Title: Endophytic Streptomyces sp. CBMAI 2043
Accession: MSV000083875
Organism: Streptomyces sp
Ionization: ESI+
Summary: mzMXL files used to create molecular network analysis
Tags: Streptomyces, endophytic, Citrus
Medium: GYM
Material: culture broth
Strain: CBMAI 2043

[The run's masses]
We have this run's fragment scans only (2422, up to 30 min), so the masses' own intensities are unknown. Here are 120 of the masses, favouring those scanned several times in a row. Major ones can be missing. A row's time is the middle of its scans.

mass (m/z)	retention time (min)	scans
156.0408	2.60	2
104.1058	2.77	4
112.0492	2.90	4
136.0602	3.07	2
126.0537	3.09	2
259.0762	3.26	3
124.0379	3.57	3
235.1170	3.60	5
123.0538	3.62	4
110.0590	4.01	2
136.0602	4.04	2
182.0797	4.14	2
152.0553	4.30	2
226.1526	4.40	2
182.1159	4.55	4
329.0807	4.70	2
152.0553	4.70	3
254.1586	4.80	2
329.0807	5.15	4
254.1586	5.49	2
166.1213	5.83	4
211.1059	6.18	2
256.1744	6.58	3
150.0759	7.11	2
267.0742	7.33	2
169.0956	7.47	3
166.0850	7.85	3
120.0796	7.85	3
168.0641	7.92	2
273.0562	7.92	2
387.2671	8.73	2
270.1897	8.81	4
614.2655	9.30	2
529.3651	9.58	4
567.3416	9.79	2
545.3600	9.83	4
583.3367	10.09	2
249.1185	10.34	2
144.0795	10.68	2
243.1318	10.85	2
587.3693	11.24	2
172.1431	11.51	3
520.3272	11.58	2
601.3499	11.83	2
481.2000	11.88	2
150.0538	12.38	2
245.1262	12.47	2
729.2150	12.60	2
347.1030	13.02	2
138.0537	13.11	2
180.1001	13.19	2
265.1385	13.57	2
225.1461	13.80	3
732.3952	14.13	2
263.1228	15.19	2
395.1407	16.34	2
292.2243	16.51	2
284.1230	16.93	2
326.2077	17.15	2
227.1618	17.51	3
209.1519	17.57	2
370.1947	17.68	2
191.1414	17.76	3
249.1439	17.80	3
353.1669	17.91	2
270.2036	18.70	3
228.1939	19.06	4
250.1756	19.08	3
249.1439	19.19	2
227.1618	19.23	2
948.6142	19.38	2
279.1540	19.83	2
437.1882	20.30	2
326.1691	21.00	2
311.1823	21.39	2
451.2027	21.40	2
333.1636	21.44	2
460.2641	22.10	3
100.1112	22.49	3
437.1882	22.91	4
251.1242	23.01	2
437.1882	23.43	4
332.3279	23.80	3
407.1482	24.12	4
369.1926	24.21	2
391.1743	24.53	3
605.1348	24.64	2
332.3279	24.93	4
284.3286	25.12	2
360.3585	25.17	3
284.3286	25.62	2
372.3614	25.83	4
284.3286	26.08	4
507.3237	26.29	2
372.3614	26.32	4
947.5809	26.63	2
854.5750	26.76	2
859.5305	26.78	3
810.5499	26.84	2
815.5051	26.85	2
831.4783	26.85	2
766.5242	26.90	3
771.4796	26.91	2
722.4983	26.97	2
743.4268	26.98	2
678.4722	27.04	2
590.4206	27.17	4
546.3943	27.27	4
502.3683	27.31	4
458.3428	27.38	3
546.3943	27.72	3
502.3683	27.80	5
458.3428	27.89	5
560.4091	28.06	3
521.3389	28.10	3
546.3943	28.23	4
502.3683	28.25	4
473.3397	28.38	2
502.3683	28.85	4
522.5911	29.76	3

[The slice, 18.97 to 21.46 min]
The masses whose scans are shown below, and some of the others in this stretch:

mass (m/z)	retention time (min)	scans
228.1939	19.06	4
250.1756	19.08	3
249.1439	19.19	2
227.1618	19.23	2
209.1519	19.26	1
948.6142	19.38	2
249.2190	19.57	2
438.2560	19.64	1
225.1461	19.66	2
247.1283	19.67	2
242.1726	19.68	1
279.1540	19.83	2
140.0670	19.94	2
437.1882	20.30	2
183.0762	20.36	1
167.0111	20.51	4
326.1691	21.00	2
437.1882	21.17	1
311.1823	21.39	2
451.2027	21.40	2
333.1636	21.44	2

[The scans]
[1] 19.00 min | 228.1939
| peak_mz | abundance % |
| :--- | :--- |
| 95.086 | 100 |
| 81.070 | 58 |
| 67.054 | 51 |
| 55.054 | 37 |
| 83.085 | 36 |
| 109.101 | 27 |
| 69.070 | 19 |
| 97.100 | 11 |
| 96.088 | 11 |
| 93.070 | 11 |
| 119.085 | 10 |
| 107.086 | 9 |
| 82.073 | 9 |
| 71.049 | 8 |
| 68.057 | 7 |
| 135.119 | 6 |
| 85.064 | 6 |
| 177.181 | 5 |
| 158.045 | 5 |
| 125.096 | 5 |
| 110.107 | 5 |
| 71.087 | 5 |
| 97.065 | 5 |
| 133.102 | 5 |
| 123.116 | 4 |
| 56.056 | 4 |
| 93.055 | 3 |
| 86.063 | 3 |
Ion formula C13H26NO2+; adduct and structure open.
Annotated peaks:
m/z 55.054 C4H7+ loss of C9H19NO2
m/z 67.054 C5H7+ loss of C8H19NO2
m/z 69.070 C5H9+ loss of C8H17NO2
m/z 71.049 C4H7O+ loss of C9H19NO
m/z 81.070 C6H9+ loss of C7H17NO2
m/z 83.085 C6H11+ loss of C7H15NO2
m/z 85.064 C5H9O+ loss of C8H17NO
m/z 93.070 C7H9+
m/z 95.086 C7H11+ loss of C6H15NO2
m/z 97.065 C6H9O+ loss of C7H17NO
m/z 97.100 C7H13+ loss of C6H13NO2
m/z 107.086 C8H11+
m/z 109.101 C8H13+ loss of C5H13NO2
m/z 119.085 C9H11+
m/z 125.096 C8H13O+ loss of C5H13NO
m/z 133.102 C10H13+

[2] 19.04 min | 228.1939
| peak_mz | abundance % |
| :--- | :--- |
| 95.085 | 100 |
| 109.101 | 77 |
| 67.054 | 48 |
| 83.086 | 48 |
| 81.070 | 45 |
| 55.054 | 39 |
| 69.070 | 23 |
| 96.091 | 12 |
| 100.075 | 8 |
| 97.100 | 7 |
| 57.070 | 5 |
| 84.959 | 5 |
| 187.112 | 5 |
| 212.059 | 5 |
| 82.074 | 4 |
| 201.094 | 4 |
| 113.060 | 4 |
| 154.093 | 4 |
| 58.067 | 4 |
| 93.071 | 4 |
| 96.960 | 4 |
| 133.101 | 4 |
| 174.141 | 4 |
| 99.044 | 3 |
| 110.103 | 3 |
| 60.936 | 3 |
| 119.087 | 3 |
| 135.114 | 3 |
Ion formula C13H26NO2+; adduct and structure open.
Annotated peaks:
m/z 55.054 C4H7+ loss of C9H19NO2
m/z 57.070 C4H9+ loss of C9H17NO2
m/z 67.054 C5H7+ loss of C8H19NO2
m/z 69.070 C5H9+ loss of C8H17NO2
m/z 81.070 C6H9+ loss of C7H17NO2
m/z 83.086 C6H11+ loss of C7H15NO2
m/z 95.085 C7H11+ loss of C6H15NO2
m/z 100.075 C5H10NO+ loss of C8H16O
m/z 109.101 C8H13+ loss of C5H13NO2
m/z 113.060 C6H9O2+ loss of C7H17N

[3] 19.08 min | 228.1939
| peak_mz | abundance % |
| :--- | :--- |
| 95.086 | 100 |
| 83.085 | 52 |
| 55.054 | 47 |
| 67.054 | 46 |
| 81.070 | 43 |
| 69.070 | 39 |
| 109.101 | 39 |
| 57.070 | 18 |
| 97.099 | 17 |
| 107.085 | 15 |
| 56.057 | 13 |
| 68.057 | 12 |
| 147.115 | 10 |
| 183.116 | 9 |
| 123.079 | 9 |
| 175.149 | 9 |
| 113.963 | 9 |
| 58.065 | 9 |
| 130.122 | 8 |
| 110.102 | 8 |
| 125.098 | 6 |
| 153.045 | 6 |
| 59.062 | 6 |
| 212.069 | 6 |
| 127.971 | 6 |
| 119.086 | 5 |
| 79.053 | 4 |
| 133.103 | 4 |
Ion formula C13H26NO2+; adduct and structure open.
Annotated peaks:
m/z 55.054 C4H7+ loss of C9H19NO2
m/z 57.070 C4H9+ loss of C9H17NO2
m/z 58.065 C3H8N+ loss of C10H18O2
m/z 67.054 C5H7+ loss of C8H19NO2
m/z 69.070 C5H9+ loss of C8H17NO2
m/z 79.053 C6H7+
m/z 81.070 C6H9+ loss of C7H17NO2
m/z 83.085 C6H11+ loss of C7H15NO2
m/z 95.086 C7H11+ loss of C6H15NO2
m/z 107.085 C8H11+
m/z 109.101 C8H13+ loss of C5H13NO2
m/z 119.086 C9H11+
m/z 175.149 C13H19+ loss of 2 H2O + NH3

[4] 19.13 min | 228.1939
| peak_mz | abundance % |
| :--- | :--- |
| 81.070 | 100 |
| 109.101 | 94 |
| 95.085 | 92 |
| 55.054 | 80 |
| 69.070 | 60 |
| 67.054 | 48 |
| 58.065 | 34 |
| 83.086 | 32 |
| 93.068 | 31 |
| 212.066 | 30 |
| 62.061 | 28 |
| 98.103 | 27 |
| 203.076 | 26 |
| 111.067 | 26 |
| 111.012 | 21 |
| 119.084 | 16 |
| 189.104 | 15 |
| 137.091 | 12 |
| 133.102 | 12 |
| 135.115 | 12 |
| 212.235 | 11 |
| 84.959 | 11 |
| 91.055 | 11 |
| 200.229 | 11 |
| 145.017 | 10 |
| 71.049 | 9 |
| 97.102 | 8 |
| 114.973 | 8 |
Ion formula C13H26NO2+; adduct and structure open.
Possible structures for C13H25NO2 [M+H]+ (probability):
35% 13-aminotridec-8-enoic acid, NCCCCC=CCCCCCCC(=O)O
65% none of these
Annotated peaks:
m/z 55.054 C4H7+ loss of C9H19NO2
m/z 58.065 C3H8N+ loss of C10H18O2
m/z 62.061 C2H8NO+ loss of C11H18O
m/z 67.054 C5H7+ loss of C8H19NO2
m/z 69.070 C5H9+ loss of C8H17NO2
m/z 71.049 C4H7O+ loss of C9H19NO
m/z 81.070 C6H9+ loss of C7H17NO2
m/z 83.086 C6H11+ loss of C7H15NO2
m/z 91.055 C7H7+
m/z 95.085 C7H11+ loss of C6H15NO2
m/z 97.102 C7H13+ loss of C6H13NO2
m/z 109.101 C8H13+ loss of C5H13NO2
m/z 133.102 C10H13+

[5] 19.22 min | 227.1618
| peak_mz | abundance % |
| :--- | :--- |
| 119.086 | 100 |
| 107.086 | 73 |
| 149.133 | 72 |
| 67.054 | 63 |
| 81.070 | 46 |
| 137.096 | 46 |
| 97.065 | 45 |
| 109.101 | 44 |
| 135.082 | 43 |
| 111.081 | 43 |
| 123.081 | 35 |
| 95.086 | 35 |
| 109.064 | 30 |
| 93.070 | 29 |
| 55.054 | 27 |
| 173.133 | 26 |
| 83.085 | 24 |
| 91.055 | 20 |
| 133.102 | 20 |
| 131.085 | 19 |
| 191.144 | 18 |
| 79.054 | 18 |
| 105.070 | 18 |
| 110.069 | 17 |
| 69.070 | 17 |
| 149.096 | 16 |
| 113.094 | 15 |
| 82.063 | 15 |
C13H23O3+; most likely C13H22O3 as [M+H]+. No structure assigned.
Annotated peaks:
m/z 55.054 C4H7+ loss of C9H16O3
m/z 67.054 C5H7+ loss of C8H16O3
m/z 69.070 C5H9+ loss of C8H14O3
m/z 79.054 C6H7+ loss of C7H16O3
m/z 81.070 C6H9+ loss of C7H14O3
m/z 83.085 C6H11+ loss of C7H12O3
m/z 91.055 C7H7+
m/z 93.070 C7H9+ loss of C6H14O3
m/z 95.086 C7H11+ loss of C6H12O3
m/z 97.065 C6H9O+ loss of C7H14O2
m/z 105.070 C8H9+
m/z 107.086 C8H11+ loss of C5H12O3
m/z 109.064 C7H9O+ loss of C6H14O2
m/z 109.101 C8H13+ loss of C5H10O3
m/z 111.081 C7H11O+ loss of C6H12O2
m/z 119.086 C9H11+
m/z 123.081 C8H11O+ loss of C5H12O2
m/z 131.085 C10H11+
m/z 133.102 C10H13+
m/z 137.096 C9H13O+ loss of C4H10O2
m/z 149.096 C10H13O+
m/z 149.133 C11H17+ loss of C2H6O3
m/z 173.133 C13H17+ loss of 3 H2O
m/z 191.144 C13H19O+ loss of 2 H2O

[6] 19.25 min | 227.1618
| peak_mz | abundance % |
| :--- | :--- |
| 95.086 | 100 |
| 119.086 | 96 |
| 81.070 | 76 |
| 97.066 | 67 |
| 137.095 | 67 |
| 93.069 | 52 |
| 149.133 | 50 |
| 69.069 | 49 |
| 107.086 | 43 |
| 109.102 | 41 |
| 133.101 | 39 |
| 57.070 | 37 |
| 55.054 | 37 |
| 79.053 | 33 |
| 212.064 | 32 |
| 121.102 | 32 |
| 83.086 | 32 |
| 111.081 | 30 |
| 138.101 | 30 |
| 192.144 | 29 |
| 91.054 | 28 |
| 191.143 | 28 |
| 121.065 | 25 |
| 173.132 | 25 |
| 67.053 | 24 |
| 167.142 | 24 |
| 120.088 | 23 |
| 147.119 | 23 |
C13H23O3+; most likely C13H22O3 as [M+H]+. No structure assigned.
Annotated peaks:
m/z 55.054 C4H7+ loss of C9H16O3
m/z 57.070 C4H9+ loss of C9H14O3
m/z 67.053 C5H7+ loss of C8H16O3
m/z 69.069 C5H9+ loss of C8H14O3
m/z 79.053 C6H7+ loss of C7H16O3
m/z 81.070 C6H9+ loss of C7H14O3
m/z 83.086 C6H11+ loss of C7H12O3
m/z 91.054 C7H7+
m/z 95.086 C7H11+ loss of C6H12O3
m/z 97.066 C6H9O+ loss of C7H14O2
m/z 107.086 C8H11+ loss of C5H12O3
m/z 109.102 C8H13+ loss of C5H10O3
m/z 111.081 C7H11O+ loss of C6H12O2
m/z 119.086 C9H11+
m/z 121.065 C8H9O+
m/z 121.102 C9H13+ loss of C4H10O3
m/z 133.101 C10H13+
m/z 137.095 C9H13O+ loss of C4H10O2
m/z 149.133 C11H17+ loss of C2H6O3
m/z 167.142 C11H19O+ loss of C2H4O2
m/z 173.132 C13H17+ loss of 3 H2O
m/z 191.143 C13H19O+ loss of 2 H2O

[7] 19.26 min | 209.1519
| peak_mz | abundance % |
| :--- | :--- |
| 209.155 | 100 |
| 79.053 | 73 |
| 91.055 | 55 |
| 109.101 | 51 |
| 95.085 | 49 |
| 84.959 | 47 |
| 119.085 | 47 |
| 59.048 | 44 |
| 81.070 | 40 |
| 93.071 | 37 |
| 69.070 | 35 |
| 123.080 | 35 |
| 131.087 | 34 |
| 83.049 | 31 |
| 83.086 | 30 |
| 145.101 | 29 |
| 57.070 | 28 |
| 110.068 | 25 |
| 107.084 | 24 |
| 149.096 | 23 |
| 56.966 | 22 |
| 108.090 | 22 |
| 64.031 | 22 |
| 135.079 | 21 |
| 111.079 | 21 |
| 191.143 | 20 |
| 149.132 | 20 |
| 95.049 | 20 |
C13H21O2+; most likely C13H20O2 as [M+H]+. No structure assigned.
Annotated peaks:
m/z 57.070 C4H9+ loss of C9H12O2
m/z 59.048 C3H7O+ loss of C10H14O
m/z 64.031 C5H4+•
m/z 69.070 C5H9+ loss of C8H12O2
m/z 79.053 C6H7+ loss of C7H14O2
m/z 81.070 C6H9+ loss of C7H12O2
m/z 83.049 C5H7O+ loss of C8H14O
m/z 83.086 C6H11+ loss of C7H10O2
m/z 91.055 C7H7+ loss of C6H14O2
m/z 93.071 C7H9+ loss of C6H12O2
m/z 95.049 C6H7O+ loss of C7H14O
m/z 95.085 C7H11+ loss of C6H10O2
m/z 109.101 C8H13+ loss of C5H8O2
m/z 119.085 C9H11+ loss of C4H10O2
m/z 123.080 C8H11O+ loss of C5H10O
m/z 135.079 C9H11O+ loss of C4H10O
m/z 145.101 C11H13+
m/z 149.096 C10H13O+ loss of C3H8O
m/z 149.132 C11H17+ loss of C2H4O2
m/z 191.143 C13H19O+ loss of H2O
m/z 209.155 C13H21O2+ (precursor)

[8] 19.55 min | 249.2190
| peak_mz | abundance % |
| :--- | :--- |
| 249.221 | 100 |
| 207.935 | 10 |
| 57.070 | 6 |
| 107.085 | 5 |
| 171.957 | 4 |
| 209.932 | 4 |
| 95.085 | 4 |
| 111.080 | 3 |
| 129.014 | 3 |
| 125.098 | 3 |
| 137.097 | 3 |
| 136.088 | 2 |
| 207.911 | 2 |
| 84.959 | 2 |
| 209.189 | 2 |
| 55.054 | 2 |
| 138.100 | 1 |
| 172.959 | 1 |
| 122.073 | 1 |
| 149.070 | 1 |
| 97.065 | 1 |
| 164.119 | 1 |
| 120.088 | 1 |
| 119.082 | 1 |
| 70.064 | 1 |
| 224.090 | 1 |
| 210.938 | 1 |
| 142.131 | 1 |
By mass alone: 107.085 C8H11+, 57.070 C4H9+, 55.054 C4H7+. No formula scored well. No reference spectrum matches.

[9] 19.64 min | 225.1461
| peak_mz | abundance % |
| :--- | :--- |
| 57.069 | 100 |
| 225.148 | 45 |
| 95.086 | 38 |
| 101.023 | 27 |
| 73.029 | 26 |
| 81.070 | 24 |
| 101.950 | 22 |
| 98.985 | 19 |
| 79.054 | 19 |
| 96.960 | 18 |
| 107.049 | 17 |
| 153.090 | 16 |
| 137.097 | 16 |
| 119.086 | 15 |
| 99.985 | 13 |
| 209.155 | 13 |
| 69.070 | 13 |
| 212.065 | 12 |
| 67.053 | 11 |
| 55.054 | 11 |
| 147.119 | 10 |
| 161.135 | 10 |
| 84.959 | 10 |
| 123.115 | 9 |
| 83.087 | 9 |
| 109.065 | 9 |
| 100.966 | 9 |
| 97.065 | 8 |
Ion formula C13H21O3+; adduct and structure open.
Annotated peaks:
m/z 55.054 C4H7+ loss of C9H14O3
m/z 57.069 C4H9+ loss of C9H12O3
m/z 67.053 C5H7+ loss of C8H14O3
m/z 69.070 C5H9+ loss of C8H12O3
m/z 73.029 C3H5O2+ loss of C10H16O
m/z 79.054 C6H7+ loss of C7H14O3
m/z 81.070 C6H9+ loss of C7H12O3
m/z 95.086 C7H11+ loss of C6H10O3
m/z 97.065 C6H9O+ loss of C7H12O2
m/z 101.023 C4H5O3+ loss of C9H16
m/z 107.049 C7H7O+ loss of C6H14O2
m/z 109.065 C7H9O+ loss of C6H12O2
m/z 119.086 C9H11+ loss of C4H10O3
m/z 137.097 C9H13O+ loss of C4H8O2
m/z 225.148 C13H21O3+ (precursor)

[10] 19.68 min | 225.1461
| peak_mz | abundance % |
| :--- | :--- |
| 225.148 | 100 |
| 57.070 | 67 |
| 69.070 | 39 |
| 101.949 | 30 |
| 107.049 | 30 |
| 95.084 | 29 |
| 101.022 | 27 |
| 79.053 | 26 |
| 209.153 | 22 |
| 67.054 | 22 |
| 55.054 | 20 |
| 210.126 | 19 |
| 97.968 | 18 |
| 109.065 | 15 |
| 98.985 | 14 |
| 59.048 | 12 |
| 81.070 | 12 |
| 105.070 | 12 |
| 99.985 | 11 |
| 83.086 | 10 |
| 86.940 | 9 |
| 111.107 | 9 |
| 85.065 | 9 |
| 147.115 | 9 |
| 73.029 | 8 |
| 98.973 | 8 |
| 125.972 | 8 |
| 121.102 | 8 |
Ion formula probably C13H21O3+.
Annotated peaks:
m/z 55.054 C4H7+ loss of C9H14O3
m/z 57.070 C4H9+ loss of C9H12O3
m/z 59.048 C3H7O+ loss of C10H14O2
m/z 67.054 C5H7+ loss of C8H14O3
m/z 69.070 C5H9+ loss of C8H12O3
m/z 73.029 C3H5O2+ loss of C10H16O
m/z 79.053 C6H7+ loss of C7H14O3
m/z 81.070 C6H9+ loss of C7H12O3
m/z 83.086 C6H11+ loss of C7H10O3
m/z 85.065 C5H9O+ loss of C8H12O2
m/z 105.070 C8H9+ loss of C5H12O3
m/z 107.049 C7H7O+ loss of C6H14O2
m/z 109.065 C7H9O+ loss of C6H12O2
m/z 121.102 C9H13+ loss of C4H8O3
m/z 225.148 C13H21O3+ (precursor)

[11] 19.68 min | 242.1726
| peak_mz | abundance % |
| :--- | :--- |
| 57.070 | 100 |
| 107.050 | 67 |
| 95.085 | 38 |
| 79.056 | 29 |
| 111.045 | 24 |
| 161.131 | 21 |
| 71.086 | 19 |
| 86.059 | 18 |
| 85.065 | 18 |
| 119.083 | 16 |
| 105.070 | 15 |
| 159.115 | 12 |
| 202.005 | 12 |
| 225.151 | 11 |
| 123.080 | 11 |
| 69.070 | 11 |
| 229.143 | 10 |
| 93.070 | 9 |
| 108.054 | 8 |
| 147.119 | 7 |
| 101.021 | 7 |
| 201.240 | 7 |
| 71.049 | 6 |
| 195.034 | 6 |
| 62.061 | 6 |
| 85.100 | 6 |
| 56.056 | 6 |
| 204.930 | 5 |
Ion formula C13H24NO3+; adduct and structure open.
Annotated peaks:
m/z 57.070 C4H9+ loss of C9H15NO3
m/z 69.070 C5H9+ loss of C8H15NO3
m/z 71.049 C4H7O+ loss of C9H17NO2
m/z 71.086 C5H11+ loss of C8H13NO3
m/z 85.065 C5H9O+ loss of C8H15NO2
m/z 93.070 C7H9+ loss of C6H15NO3
m/z 95.085 C7H11+ loss of C6H13NO3
m/z 105.070 C8H9+
m/z 107.050 C7H7O+
m/z 123.080 C8H11O+ loss of C5H13NO2

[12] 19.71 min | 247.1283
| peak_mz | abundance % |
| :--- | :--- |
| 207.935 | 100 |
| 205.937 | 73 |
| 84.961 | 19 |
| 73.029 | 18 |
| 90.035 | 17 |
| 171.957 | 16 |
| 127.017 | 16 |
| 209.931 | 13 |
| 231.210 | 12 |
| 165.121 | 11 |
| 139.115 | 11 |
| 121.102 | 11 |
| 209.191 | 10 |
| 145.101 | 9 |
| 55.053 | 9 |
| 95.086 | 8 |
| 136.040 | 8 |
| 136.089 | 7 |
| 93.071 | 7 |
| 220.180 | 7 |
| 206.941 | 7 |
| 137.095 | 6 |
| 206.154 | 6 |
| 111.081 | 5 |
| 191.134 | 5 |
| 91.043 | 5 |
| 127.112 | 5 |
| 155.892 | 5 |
Ion formula C13H20NaO3+; adduct and structure open. This ion alone may not settle the call. Much of the strong signal is not assigned to this ion.

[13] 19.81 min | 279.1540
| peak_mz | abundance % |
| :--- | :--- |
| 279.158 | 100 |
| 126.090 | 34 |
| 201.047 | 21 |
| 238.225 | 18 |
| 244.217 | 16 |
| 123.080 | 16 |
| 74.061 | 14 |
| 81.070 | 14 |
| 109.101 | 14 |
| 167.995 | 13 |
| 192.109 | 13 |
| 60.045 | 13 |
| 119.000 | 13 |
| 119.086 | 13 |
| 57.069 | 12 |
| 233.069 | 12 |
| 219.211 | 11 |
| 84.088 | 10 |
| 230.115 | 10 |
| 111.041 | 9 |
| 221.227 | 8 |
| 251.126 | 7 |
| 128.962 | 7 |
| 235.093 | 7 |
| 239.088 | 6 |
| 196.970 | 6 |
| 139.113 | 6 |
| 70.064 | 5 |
Losses from the precursor: C2H4 to 251.126. By mass alone: 123.080 C8H11O+, 109.101 C8H13+, 81.070 C6H9+, 74.061 C3H8NO+. No formula scored well. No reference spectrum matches.

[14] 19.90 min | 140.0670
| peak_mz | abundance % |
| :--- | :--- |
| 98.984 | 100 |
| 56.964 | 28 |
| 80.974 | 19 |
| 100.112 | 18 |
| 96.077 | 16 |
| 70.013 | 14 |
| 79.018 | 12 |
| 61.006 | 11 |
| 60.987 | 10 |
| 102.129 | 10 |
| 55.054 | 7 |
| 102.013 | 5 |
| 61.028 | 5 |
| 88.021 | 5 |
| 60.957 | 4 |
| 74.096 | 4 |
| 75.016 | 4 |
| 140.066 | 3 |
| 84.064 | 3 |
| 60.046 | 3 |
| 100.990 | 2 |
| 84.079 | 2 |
By mass alone: 55.054 C4H7+. No formula scored well. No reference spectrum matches.

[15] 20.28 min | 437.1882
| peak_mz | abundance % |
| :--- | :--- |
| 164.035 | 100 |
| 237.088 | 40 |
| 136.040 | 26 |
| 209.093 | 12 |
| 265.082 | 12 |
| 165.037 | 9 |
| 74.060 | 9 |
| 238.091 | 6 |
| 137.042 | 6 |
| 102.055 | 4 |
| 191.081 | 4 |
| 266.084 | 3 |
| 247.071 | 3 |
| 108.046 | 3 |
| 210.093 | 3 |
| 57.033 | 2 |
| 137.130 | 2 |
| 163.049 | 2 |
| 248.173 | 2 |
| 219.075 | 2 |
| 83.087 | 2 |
C21H29N2O8+; most likely C21H28N2O8 as [M+H]+. No structure assigned. Likely class: Benzene and substituted derivatives.
Possible structures for C21H28N2O8 [M+H]+ (probability):
49% Deisovalerylblastmycin, CCCCC1C(=O)OC(C)C(NC(=O)c2cccc(NC=O)c2O)C(=O)OC(C)C1O
51% none of these
Annotated peaks:
m/z 74.060 C3H8NO+
m/z 136.040 C7H6NO2+
m/z 164.035 C8H6NO3+
m/z 209.093 C10H13N2O3+
m/z 237.088 C11H13N2O4+
m/z 265.082 C12H13N2O5+ loss of C9H16O3

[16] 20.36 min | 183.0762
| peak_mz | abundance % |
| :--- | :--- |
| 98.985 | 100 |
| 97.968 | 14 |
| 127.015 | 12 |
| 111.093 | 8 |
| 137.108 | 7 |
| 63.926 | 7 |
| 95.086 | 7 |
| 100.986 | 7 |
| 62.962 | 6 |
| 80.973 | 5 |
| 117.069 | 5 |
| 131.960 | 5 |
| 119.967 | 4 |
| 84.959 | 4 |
Tentatively Triethyl phosphate, CCOP(=O)(OCC)OCC (C6H15O4P, [M+H]+). This spectrum alone may not be enough to confirm it.
Possible structures for C6H15O4P [M+H]+ (probability):
55% Triethyl phosphate, CCOP(=O)(OCC)OCC
45% none of these
Annotated peaks:
m/z 80.973 H2O3P+ loss of C6H14O
m/z 98.985 H4O4P+ loss of C6H12
m/z 127.015 C2H8O4P+ loss of C4H8

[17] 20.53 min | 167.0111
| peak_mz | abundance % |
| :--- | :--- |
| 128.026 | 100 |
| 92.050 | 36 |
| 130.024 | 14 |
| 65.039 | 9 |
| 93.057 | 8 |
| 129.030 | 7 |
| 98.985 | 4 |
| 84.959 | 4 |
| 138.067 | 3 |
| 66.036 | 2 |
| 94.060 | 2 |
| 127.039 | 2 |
No formula scored well. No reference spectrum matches.

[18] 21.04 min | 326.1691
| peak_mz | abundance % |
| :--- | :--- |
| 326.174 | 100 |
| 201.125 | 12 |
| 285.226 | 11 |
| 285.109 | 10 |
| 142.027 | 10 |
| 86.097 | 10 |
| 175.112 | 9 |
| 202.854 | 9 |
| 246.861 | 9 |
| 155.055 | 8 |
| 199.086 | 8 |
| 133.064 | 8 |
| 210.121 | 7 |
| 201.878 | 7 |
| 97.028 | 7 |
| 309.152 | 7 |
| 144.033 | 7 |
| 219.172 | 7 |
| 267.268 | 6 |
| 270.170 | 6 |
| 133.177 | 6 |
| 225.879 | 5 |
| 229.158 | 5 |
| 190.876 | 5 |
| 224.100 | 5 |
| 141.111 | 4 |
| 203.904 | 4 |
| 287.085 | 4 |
No formula scored well. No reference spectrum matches.

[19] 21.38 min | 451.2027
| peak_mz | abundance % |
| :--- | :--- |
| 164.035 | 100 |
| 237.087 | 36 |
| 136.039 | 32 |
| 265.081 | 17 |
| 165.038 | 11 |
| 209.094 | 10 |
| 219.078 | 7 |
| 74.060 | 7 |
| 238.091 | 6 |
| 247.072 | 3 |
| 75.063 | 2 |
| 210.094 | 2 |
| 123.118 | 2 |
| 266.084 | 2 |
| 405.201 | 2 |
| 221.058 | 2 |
C22H31N2O8+; most likely C22H30N2O8 as [M+H]+. No structure assigned. Likely class: Benzene and substituted derivatives.
Possible structures for C22H30N2O8 [M+H]+ (probability):
16% Urauchimycin A, CCC(C)CC1C(=O)OC(C)C(NC(=O)c2cccc(NC=O)c2O)C(=O)OC(C)C1O
11% Urauchimycin B, CC(C)CCC1C(=O)OC(C)C(NC(=O)c2cccc(NC=O)c2O)C(=O)OC(C)C1O
7% Kitamycin C, CCCCCC1C(=O)OC(C)C(NC(=O)c2cccc(NC=O)c2O)C(=O)OC(C)C1O
66% none of these
Annotated peaks:
m/z 74.060 C3H8NO+
m/z 136.039 C7H6NO2+
m/z 164.035 C8H6NO3+
m/z 237.087 C11H13N2O4+
m/z 265.081 C12H13N2O5+ loss of C10H18O3

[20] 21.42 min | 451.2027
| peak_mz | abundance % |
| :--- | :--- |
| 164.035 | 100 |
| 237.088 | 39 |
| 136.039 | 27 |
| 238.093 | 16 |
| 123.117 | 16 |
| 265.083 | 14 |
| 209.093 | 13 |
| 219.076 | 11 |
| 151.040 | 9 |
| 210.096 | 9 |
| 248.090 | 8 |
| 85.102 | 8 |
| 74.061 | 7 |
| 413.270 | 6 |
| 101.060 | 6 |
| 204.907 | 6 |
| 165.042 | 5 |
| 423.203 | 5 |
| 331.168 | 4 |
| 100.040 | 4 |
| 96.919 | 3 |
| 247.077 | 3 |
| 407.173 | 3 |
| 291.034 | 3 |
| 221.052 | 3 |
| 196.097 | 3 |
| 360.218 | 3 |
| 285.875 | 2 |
C22H31N2O8+; most likely C22H30N2O8 as [M+H]+. No structure assigned.

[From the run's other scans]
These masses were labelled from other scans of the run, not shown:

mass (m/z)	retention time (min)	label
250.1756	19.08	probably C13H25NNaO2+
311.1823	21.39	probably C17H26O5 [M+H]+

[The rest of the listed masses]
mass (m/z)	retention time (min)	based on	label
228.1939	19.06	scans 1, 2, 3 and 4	C13H26NO2+
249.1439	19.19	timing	probably [M+Na]+ of the molecule that gives 227.1618 (C13H22O3)
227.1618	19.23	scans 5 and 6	probably C13H22O3 [M+H]+
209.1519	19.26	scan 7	probably C13H20O2 [M+H]+
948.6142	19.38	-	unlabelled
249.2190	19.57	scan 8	unlabelled
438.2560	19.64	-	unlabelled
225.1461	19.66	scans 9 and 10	C13H21O3+
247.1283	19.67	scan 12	probably C13H20NaO3+ (the spectrum may be mixed)
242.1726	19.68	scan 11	C13H24NO3+
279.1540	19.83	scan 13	unlabelled
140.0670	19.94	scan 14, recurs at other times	unlabelled (perhaps background, or a peak's tail)
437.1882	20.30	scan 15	probably C21H28N2O8 [M+H]+
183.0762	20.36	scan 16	tentatively Triethyl phosphate, C6H15O4P [M+H]+, usually a lab contaminant
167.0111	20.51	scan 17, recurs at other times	unlabelled (perhaps background, or a peak's tail)
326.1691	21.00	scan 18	unlabelled
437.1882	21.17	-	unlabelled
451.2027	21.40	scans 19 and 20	probably C22H30N2O8 [M+H]+
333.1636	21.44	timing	probably [M+Na]+ of the molecule that gives 311.1823 (C17H26O5)

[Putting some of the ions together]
- At 19.23 min, 2 masses probably come from one molecule, C13H22O3: 227.1618 [M+H]+ and 249.1439 [M+Na]+.
- At 21.39 min, 2 masses probably come from one molecule, C17H26O5: 311.1823 [M+H]+ and 333.1636 [M+Na]+.